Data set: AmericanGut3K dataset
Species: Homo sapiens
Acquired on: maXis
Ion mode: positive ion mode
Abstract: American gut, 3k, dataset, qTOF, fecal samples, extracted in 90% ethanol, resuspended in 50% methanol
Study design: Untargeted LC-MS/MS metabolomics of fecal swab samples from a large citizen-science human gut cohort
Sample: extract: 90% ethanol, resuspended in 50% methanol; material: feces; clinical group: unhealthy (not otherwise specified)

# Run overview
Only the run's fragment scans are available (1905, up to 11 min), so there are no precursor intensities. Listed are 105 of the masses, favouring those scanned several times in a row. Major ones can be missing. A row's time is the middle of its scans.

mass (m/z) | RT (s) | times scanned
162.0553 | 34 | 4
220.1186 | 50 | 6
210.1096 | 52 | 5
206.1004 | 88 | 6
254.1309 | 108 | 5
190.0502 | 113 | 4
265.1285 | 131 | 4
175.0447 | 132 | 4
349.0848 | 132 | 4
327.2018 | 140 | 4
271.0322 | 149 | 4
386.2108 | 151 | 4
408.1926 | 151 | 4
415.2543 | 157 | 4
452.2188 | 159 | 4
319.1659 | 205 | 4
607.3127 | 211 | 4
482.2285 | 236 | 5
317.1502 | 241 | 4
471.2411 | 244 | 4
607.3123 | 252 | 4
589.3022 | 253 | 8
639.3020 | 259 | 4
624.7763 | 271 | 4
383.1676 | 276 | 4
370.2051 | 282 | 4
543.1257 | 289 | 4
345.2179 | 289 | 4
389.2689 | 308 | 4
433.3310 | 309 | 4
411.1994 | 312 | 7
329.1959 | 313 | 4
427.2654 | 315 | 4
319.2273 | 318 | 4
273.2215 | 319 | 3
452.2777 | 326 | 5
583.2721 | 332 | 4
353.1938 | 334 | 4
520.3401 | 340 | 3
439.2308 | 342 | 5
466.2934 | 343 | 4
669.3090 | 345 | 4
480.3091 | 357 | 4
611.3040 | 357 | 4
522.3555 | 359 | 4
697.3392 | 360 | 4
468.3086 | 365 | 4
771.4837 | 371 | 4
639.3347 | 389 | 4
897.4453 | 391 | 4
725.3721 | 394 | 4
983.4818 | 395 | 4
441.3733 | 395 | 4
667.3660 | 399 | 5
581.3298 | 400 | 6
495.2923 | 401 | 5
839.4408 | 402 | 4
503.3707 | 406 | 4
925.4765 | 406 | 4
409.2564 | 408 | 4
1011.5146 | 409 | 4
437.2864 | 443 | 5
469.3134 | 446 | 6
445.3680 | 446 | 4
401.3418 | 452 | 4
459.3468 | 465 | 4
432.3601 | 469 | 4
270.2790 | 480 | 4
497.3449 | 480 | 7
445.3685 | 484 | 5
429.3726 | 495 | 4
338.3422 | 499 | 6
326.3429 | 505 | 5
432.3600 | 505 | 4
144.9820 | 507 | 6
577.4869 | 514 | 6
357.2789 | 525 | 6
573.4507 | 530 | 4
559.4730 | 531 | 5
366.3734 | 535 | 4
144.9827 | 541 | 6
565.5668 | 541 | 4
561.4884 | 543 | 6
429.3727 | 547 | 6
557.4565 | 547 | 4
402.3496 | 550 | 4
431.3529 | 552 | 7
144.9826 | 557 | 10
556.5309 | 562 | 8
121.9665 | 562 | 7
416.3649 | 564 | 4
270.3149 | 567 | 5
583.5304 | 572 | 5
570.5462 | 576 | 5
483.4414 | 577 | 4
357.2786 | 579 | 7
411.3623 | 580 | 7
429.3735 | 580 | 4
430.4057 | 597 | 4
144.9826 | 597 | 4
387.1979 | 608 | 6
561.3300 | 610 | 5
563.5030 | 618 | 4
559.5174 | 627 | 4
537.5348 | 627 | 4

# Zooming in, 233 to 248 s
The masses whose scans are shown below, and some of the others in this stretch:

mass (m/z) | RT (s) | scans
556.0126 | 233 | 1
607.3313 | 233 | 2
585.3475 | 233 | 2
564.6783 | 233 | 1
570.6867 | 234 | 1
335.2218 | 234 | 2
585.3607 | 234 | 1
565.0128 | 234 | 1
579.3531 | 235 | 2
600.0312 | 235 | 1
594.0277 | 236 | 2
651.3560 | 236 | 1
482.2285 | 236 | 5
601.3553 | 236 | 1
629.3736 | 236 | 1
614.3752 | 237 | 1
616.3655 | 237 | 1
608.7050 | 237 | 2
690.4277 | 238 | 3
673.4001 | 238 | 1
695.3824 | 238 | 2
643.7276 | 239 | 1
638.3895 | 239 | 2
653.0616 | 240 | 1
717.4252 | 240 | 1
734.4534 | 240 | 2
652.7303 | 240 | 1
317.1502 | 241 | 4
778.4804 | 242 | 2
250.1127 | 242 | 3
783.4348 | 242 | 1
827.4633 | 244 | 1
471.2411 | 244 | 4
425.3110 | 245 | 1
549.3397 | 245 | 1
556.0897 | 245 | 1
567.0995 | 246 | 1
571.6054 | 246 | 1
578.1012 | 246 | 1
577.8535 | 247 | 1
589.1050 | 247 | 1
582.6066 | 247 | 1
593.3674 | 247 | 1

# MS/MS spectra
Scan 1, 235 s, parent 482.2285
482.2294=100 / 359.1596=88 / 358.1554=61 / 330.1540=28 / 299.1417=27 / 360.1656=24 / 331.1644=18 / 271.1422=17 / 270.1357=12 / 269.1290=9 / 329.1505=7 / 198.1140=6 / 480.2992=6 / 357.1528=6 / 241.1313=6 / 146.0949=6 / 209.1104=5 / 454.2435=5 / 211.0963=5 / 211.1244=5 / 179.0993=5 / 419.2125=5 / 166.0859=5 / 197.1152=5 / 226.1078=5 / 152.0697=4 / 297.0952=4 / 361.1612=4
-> C26H32N3O6+; most likely C26H31N3O6 as [M+H]+. No structure assigned. (p = 0.74). Class: Tetrapyrroles and derivatives.
Peak assignments: 482.2294: C26H32N3O6+ precursor; 359.1596: C19H23N2O5+; 358.1554: C24H22O3+•; 331.1644: C18H23N2O4+; 329.1505: C18H21N2O4+; 299.1417: C22H19O+; 271.1422: C16H19N2O2+; 270.1357: C16H18N2O2+•; 269.1290: C16H17N2O2+; 226.1078: C11H16NO4+; 211.0963: C11H15O4+; 166.0859: C9H12NO2+; 152.0697: C8H10NO2+

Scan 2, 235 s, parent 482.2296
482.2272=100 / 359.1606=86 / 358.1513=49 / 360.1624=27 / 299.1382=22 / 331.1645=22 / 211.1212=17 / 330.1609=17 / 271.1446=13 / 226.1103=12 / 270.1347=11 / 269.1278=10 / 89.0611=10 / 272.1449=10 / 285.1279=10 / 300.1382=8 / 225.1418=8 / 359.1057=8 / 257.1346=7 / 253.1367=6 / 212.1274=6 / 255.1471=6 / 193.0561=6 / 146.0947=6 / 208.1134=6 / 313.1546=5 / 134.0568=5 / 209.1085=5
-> C26H32N3O6+; most likely C26H31N3O6 as [M+H]+. No structure assigned. (p = 0.73). Class: Tetrapyrroles and derivatives. This scan alone may not settle the call.
Peak assignments: 482.2272: C26H32N3O6+ precursor; 359.1606: C19H23N2O5+; 358.1513: C19H22N2O5+•; 331.1645: C18H23N2O4+; 313.1546: C18H21N2O3+; 300.1382: C21H18NO+; 299.1382: C17H19N2O3+; 285.1279: C21H17O+; 271.1446: C16H19N2O2+; 270.1347: C13H20NO5+; 269.1278: C16H17N2O2+; 255.1471: C16H19N2O+; 226.1103: C14H14N2O+•; 211.1212: C14H15N2+

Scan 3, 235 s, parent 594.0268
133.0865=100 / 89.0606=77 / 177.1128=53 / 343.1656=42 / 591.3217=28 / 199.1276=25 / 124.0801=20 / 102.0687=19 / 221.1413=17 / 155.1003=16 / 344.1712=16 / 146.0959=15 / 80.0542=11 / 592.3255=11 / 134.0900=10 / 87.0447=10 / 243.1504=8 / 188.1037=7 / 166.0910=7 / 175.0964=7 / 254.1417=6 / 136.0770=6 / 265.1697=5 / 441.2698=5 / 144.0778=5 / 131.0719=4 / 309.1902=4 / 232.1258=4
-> Fragments with one fitting formula: 146.0959 C10H12N+, 89.0606 C4H9O2+, 87.0447 C4H7O2+.

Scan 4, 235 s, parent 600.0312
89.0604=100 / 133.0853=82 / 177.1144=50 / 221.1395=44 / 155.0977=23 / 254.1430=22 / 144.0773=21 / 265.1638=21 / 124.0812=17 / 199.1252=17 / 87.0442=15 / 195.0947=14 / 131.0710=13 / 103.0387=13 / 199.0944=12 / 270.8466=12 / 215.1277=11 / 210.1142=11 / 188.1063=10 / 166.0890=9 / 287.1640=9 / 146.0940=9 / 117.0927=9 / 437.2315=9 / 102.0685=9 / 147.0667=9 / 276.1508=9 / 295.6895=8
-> Fragments with one fitting formula: 131.0710 C6H11O3+, 103.0387 C4H7O3+, 89.0604 C4H9O2+, 87.0442 C4H7O2+.

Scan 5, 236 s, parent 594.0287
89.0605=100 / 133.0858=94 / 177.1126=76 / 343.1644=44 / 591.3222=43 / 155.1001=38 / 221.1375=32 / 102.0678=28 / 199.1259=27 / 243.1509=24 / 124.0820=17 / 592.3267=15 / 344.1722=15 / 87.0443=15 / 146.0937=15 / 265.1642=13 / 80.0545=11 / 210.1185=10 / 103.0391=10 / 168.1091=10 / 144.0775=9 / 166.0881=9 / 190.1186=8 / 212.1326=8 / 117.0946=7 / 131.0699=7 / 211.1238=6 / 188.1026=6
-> Fragments with one fitting formula: 103.0391 C4H7O3+, 89.0605 C4H9O2+, 87.0443 C4H7O2+.

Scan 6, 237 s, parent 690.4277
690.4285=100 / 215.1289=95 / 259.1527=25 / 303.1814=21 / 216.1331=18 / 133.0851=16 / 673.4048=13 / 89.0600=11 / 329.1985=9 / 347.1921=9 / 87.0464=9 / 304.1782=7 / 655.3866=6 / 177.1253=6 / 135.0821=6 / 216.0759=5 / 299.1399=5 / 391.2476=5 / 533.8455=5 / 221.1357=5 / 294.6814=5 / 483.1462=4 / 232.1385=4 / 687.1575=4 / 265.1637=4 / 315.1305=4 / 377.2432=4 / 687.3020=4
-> Ion formula probably C31H64NO15+. This scan alone may not settle the call. (p = 0.88).
Peak assignments: 690.4285: C31H64NO15+ precursor; 655.3866: C31H59O14+ (loss of H2O + NH3); 265.1637: C12H25O6+; 259.1527: C13H23O5+; 215.1289: C14H17NO+•; 89.0600: C4H9O2+

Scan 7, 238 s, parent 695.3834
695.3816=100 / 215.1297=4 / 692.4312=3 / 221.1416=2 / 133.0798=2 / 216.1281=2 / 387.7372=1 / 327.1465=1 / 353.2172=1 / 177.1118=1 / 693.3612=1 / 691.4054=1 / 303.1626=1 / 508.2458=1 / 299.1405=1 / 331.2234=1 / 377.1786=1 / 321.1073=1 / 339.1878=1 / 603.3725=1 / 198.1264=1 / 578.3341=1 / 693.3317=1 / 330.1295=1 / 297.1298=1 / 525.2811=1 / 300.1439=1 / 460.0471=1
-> Ion formula probably C31H60NaO15+. Another ion of the same compound would help confirm this.

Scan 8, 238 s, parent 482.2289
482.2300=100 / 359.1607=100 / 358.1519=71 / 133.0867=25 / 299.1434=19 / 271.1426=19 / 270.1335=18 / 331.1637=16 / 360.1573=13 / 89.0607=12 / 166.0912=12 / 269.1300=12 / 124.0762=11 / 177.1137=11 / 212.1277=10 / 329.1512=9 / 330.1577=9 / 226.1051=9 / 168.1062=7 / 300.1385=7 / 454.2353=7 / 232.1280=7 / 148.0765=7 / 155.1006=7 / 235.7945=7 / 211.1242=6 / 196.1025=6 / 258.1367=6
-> C26H32N3O6+; most likely C26H31N3O6 as [M+H]+. No structure assigned. This scan alone may not settle the call. (p = 0.72).
Peak assignments: 482.2300: C26H32N3O6+ precursor; 454.2353: C25H32N3O5+ (loss of CO); 359.1607: C19H23N2O5+; 358.1519: C19H22N2O5+•; 331.1637: C18H23N2O4+; 330.1577: C21H20N3O+; 300.1385: C21H18NO+; 299.1434: C22H19O+; 271.1426: C16H19N2O2+; 270.1335: C13H20NO5+; 232.1280: C9H18N3O4+; 212.1277: C11H18NO3+; 124.0762: C7H10NO+

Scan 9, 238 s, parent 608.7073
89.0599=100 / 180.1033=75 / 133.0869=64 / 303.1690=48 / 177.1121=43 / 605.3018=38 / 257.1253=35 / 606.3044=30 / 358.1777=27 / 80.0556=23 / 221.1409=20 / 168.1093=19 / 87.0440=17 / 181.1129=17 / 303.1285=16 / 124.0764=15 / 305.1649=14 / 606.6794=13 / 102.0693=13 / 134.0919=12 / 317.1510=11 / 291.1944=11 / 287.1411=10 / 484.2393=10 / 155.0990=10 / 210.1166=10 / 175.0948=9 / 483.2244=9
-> Fragments with one fitting formula: 124.0764 C7H10NO+, 89.0599 C4H9O2+, 87.0440 C4H7O2+.

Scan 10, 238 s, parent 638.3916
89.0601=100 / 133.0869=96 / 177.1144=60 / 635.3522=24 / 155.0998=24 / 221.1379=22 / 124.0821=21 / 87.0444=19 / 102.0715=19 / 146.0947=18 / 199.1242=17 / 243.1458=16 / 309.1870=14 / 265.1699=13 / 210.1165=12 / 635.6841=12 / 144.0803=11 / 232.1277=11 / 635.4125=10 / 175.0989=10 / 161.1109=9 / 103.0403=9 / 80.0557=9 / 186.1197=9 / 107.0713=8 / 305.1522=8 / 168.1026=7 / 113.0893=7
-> Fragments with one fitting formula: 168.1026 C9H14NO2+, 144.0803 C10H10N+, 89.0601 C4H9O2+, 87.0444 C4H7O2+.

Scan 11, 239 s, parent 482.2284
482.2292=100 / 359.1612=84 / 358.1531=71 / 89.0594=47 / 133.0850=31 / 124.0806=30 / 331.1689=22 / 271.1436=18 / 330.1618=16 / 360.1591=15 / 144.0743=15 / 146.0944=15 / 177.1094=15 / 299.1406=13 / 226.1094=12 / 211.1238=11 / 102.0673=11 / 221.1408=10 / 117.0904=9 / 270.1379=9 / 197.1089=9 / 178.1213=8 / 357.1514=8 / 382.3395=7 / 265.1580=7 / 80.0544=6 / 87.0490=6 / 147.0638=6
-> C26H32N3O6+; most likely C26H31N3O6 as [M+H]+. No structure assigned. (p = 0.73). Class: Tetrapyrroles and derivatives. This scan alone may not settle the call.
Peak assignments: 482.2292: C26H32N3O6+ precursor; 358.1531: C19H22N2O5+•; 331.1689: C23H23O2+; 330.1618: C23H22O2+•; 271.1436: C16H19N2O2+; 265.1580: C19H21O+; 226.1094: C14H14N2O+•; 211.1238: C14H15N2+; 178.1213: C11H16NO+; 117.0904: C6H13O2+

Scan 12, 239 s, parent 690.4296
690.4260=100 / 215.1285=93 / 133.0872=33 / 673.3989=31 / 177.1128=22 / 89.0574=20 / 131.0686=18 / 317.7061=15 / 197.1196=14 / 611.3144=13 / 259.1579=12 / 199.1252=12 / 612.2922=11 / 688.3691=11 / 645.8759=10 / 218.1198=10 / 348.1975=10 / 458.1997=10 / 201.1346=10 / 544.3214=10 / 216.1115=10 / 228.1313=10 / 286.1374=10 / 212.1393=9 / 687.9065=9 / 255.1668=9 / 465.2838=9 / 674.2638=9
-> Ion formula probably C31H64NO15+. This scan alone may not settle the call.

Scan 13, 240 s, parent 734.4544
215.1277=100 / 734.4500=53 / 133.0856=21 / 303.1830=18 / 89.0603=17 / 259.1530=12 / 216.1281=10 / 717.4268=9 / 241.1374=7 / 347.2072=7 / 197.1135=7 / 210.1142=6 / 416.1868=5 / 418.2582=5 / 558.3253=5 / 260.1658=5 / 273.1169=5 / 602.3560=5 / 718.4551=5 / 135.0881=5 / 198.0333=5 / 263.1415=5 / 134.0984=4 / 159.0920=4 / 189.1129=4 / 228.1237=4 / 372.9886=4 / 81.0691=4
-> C33H68NO16+; most likely C33H64O16 as [M+NH4]+. No structure assigned. (p = 0.80).
Peak assignments: 734.4500: C33H68NO16+ precursor; 717.4268: C33H65O16+ (loss of NH3); 602.3560: C30H52NO11+; 347.2072: C17H31O7+; 303.1830: C18H25NO3+•; 273.1169: C9H21O9+; 263.1415: C19H19O+; 259.1530: C13H23O5+; 228.1237: C11H18NO4+; 215.1277: C11H19O4+; 189.1129: C9H17O4+; 89.0603: C4H9O2+; 81.0691: C6H9+

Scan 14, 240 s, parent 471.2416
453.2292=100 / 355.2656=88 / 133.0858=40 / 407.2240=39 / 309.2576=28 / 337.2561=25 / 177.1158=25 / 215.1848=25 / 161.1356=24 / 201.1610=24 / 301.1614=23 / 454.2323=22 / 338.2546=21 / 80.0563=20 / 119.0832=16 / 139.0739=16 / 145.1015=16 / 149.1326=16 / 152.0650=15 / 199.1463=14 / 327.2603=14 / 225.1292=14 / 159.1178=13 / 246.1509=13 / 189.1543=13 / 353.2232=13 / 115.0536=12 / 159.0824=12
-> Ion formula C24H39O7S+; adduct and structure open. (p = 0.97).
Peak assignments: 453.2292: C24H37O6S+ (loss of H2O); 407.2240: C23H35O4S+ (loss of CH2O2 + H2O); 355.2656: C21H39O2S+; 309.2576: C23H33+; 225.1292: C13H21OS+; 161.1356: C9H21S+; 152.0650: C9H12S+•; 149.1326: C11H17+; 145.1015: C11H13+; 115.0536: C9H7+

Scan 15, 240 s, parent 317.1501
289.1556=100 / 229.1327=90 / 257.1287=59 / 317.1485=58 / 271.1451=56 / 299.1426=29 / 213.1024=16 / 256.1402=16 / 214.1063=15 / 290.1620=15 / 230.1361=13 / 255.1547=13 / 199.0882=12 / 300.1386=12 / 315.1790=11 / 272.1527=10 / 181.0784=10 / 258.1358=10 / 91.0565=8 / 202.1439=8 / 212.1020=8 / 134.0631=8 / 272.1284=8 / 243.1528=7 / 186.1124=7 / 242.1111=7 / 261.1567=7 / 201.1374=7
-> C17H21N2O4+; most likely C17H20N2O4 as [M+H]+. No structure assigned. (p = 0.84).
Peak assignments: 317.1485: C17H21N2O4+ precursor; 289.1556: C16H21N2O3+ (loss of CO); 272.1527: C16H20N2O2+•; 272.1284: C16H18NO3+ (loss of CH3NO); 271.1451: C16H19N2O2+ (loss of CH2O2); 257.1287: C15H17N2O2+ (loss of C2H4O2); 229.1327: C14H17N2O+ (loss of C3H4O3); 214.1063: C10H16NO4+; 213.1024: C13H13N2O+; 201.1374: C13H17N2+; 186.1124: C9H16NO3+

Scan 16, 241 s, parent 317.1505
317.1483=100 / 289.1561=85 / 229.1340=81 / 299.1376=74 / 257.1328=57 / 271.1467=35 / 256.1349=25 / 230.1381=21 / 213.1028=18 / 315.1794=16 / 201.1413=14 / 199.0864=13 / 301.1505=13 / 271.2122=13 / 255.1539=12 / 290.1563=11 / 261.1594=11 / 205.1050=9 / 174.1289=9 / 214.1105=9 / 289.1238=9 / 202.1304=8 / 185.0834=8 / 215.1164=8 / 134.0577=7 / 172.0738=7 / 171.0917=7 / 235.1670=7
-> C17H21N2O4+; most likely C17H20N2O4 as [M+H]+. No structure assigned.

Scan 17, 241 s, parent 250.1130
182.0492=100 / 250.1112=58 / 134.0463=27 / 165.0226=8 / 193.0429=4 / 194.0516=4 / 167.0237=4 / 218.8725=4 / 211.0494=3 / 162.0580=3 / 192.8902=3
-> C11H16N5S+; most likely C11H15N5S as [M+H]+. No structure assigned. (p = 0.97).
Peak assignments: 250.1112: C11H16N5S+ precursor; 182.0492: C6H8N5S+ (loss of C5H8); 165.0226: C6H5N4S+ (loss of C5H11N); 134.0463: C5H4N5+
Chance of each structure for C11H15N5S [M+H]+: N-(3-methylbut-2-enyl)-2-methylsulfanyl-7H-purin-6-amine, CSc1nc(NCC=C(C)C)c2[nH]cnc2n1 34%; something else 66%

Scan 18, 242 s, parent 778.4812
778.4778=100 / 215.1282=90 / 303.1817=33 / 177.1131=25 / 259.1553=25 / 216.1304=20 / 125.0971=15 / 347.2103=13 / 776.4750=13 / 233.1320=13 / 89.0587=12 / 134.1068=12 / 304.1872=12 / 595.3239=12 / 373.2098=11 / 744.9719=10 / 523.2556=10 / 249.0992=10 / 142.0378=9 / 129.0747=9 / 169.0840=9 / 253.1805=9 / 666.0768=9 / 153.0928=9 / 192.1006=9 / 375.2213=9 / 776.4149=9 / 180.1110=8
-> Ion formula C35H72NO17+; adduct and structure open. This scan alone may not settle the call. (p = 0.94).
Peak assignments: 778.4778: C35H72NO17+ precursor; 523.2556: C20H43O15+; 373.2098: C18H31NO7+•; 347.2103: C20H29NO4+•; 303.1817: C18H25NO3+•; 259.1553: C16H21NO2+•; 253.1805: C15H25O3+; 249.0992: C13H15NO4+•; 233.1320: C18H17+; 215.1282: C11H19O4+; 192.1006: C11H14NO2+; 89.0587: C4H9O2+

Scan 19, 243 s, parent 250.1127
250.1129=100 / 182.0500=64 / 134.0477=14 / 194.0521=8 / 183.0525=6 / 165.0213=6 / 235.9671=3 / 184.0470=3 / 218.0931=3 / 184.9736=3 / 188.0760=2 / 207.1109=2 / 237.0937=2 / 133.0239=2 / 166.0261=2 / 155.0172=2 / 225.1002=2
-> C11H16N5S+; most likely C11H15N5S as [M+H]+. No structure assigned. This scan alone may not settle the call. (p = 0.71).
Peak assignments: 250.1129: C11H16N5S+ precursor; 182.0500: C6H8N5S+ (loss of C5H8)
Chance of each structure for C11H15N5S [M+H]+: N-(3-methylbut-2-enyl)-2-methylsulfanyl-7H-purin-6-amine, CSc1nc(NCC=C(C)C)c2[nH]cnc2n1 17%; something else 83%

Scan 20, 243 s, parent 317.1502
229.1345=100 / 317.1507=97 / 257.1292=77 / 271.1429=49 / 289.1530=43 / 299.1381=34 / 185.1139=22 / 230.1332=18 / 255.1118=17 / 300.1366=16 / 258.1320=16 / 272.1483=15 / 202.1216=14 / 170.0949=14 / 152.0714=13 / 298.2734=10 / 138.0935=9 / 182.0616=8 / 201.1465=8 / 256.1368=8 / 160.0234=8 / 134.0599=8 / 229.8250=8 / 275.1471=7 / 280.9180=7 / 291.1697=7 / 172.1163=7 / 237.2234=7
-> C17H21N2O4+; most likely C17H20N2O4 as [M+H]+. No structure assigned. (p = 0.90).
Peak assignments: 317.1507: C17H21N2O4+ precursor; 299.1381: C17H19N2O3+ (loss of H2O); 289.1530: C16H21N2O3+ (loss of CO); 271.1429: C16H19N2O2+ (loss of CH2O2); 257.1292: C15H17N2O2+ (loss of C2H4O2); 255.1118: C15H15N2O2+ (loss of C2H6O2); 229.1345: C14H17N2O+ (loss of C3H4O3); 202.1216: C13H16NO+; 134.0599: C8H8NO+
Chance of each structure for C17H20N2O4 [M+H]+: CN1C(=O)CN(c2cccc(C(CC(=O)O)C3CC3)c2)CC1=O 9%; CN1CC(=O)N(c2cccc(C(CC(=O)O)C3CC3)c2)CC1=O 8%; something else 83%

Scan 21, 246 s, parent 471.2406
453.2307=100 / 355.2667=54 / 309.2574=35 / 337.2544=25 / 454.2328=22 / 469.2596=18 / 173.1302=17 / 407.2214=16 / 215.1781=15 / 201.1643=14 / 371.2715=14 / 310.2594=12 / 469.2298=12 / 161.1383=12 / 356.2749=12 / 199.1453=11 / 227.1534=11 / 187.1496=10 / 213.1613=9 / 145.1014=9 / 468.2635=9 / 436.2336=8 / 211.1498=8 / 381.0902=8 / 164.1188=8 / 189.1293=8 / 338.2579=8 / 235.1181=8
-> Ion formula C24H39O7S+; adduct and structure open. (p = 0.93). Class: Steroids and steroid derivatives.
Peak assignments: 453.2307: C24H37O6S+ (loss of H2O); 355.2667: C21H39O2S+; 337.2544: C21H37OS+; 309.2574: C23H33+; 235.1181: C10H19O6+; 215.1781: C16H23+; 211.1498: C13H23S+; 201.1643: C15H21+; 189.1293: C10H21OS+; 145.1014: C11H13+

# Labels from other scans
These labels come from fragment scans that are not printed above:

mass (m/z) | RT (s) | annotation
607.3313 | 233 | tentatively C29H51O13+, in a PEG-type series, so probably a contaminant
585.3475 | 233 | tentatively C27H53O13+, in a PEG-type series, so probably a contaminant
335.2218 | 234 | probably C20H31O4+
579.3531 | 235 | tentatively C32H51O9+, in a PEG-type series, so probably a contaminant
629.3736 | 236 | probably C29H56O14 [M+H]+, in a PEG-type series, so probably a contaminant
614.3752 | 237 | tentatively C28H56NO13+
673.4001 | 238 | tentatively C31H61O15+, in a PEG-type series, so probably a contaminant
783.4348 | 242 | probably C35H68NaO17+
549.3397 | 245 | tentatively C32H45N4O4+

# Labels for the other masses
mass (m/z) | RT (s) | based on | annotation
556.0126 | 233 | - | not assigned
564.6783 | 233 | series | likely a PEG-type polymer or detergent, one of a series 44.026 Da apart in neutral mass
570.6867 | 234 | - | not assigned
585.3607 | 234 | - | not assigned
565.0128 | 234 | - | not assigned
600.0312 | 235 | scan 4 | not assigned
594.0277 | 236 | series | likely a PEG-type polymer or detergent, one of a series 44.026 Da apart in neutral mass
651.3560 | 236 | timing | probably [M+Na]+ of the molecule that gives 629.3736 (C29H56O14), in a PEG-type series, so probably a contaminant
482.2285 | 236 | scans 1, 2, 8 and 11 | probably C26H31N3O6 [M+H]+
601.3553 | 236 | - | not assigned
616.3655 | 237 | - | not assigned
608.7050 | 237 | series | likely a PEG-type polymer or detergent, one of a series 44.026 Da apart in neutral mass
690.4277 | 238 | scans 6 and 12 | tentatively C31H64NO15+
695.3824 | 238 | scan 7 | tentatively C31H60NaO15+, in a PEG-type series, so probably a contaminant
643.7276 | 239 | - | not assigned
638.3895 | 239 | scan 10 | not assigned
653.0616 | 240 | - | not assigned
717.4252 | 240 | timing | probably [M+H]+ of the molecule that gives 734.4534 (C33H64O16)
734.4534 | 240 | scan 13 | probably C33H64O16 [M+NH4]+
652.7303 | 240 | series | likely a PEG-type polymer or detergent, one of a series 44.026 Da apart in neutral mass
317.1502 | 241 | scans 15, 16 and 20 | probably C17H20N2O4 [M+H]+
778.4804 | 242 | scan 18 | probably C35H72NO17+
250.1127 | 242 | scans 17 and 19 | probably C11H15N5S [M+H]+
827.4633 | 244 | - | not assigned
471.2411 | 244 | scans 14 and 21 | C24H39O7S+
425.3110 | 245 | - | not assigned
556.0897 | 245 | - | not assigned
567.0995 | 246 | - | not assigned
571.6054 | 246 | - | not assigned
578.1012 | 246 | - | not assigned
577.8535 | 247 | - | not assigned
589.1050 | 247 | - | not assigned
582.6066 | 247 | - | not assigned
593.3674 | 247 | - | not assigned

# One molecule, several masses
- At 236 s, 2 masses probably come from one molecule, C29H56O14, in a PEG-type series, so probably a contaminant: 629.3736 [M+H]+ and 651.3560 [M+Na]+.
- At 240 s, 2 masses probably come from one molecule, C33H64O16: 734.4534 [M+NH4]+ and 717.4252 [M+H]+.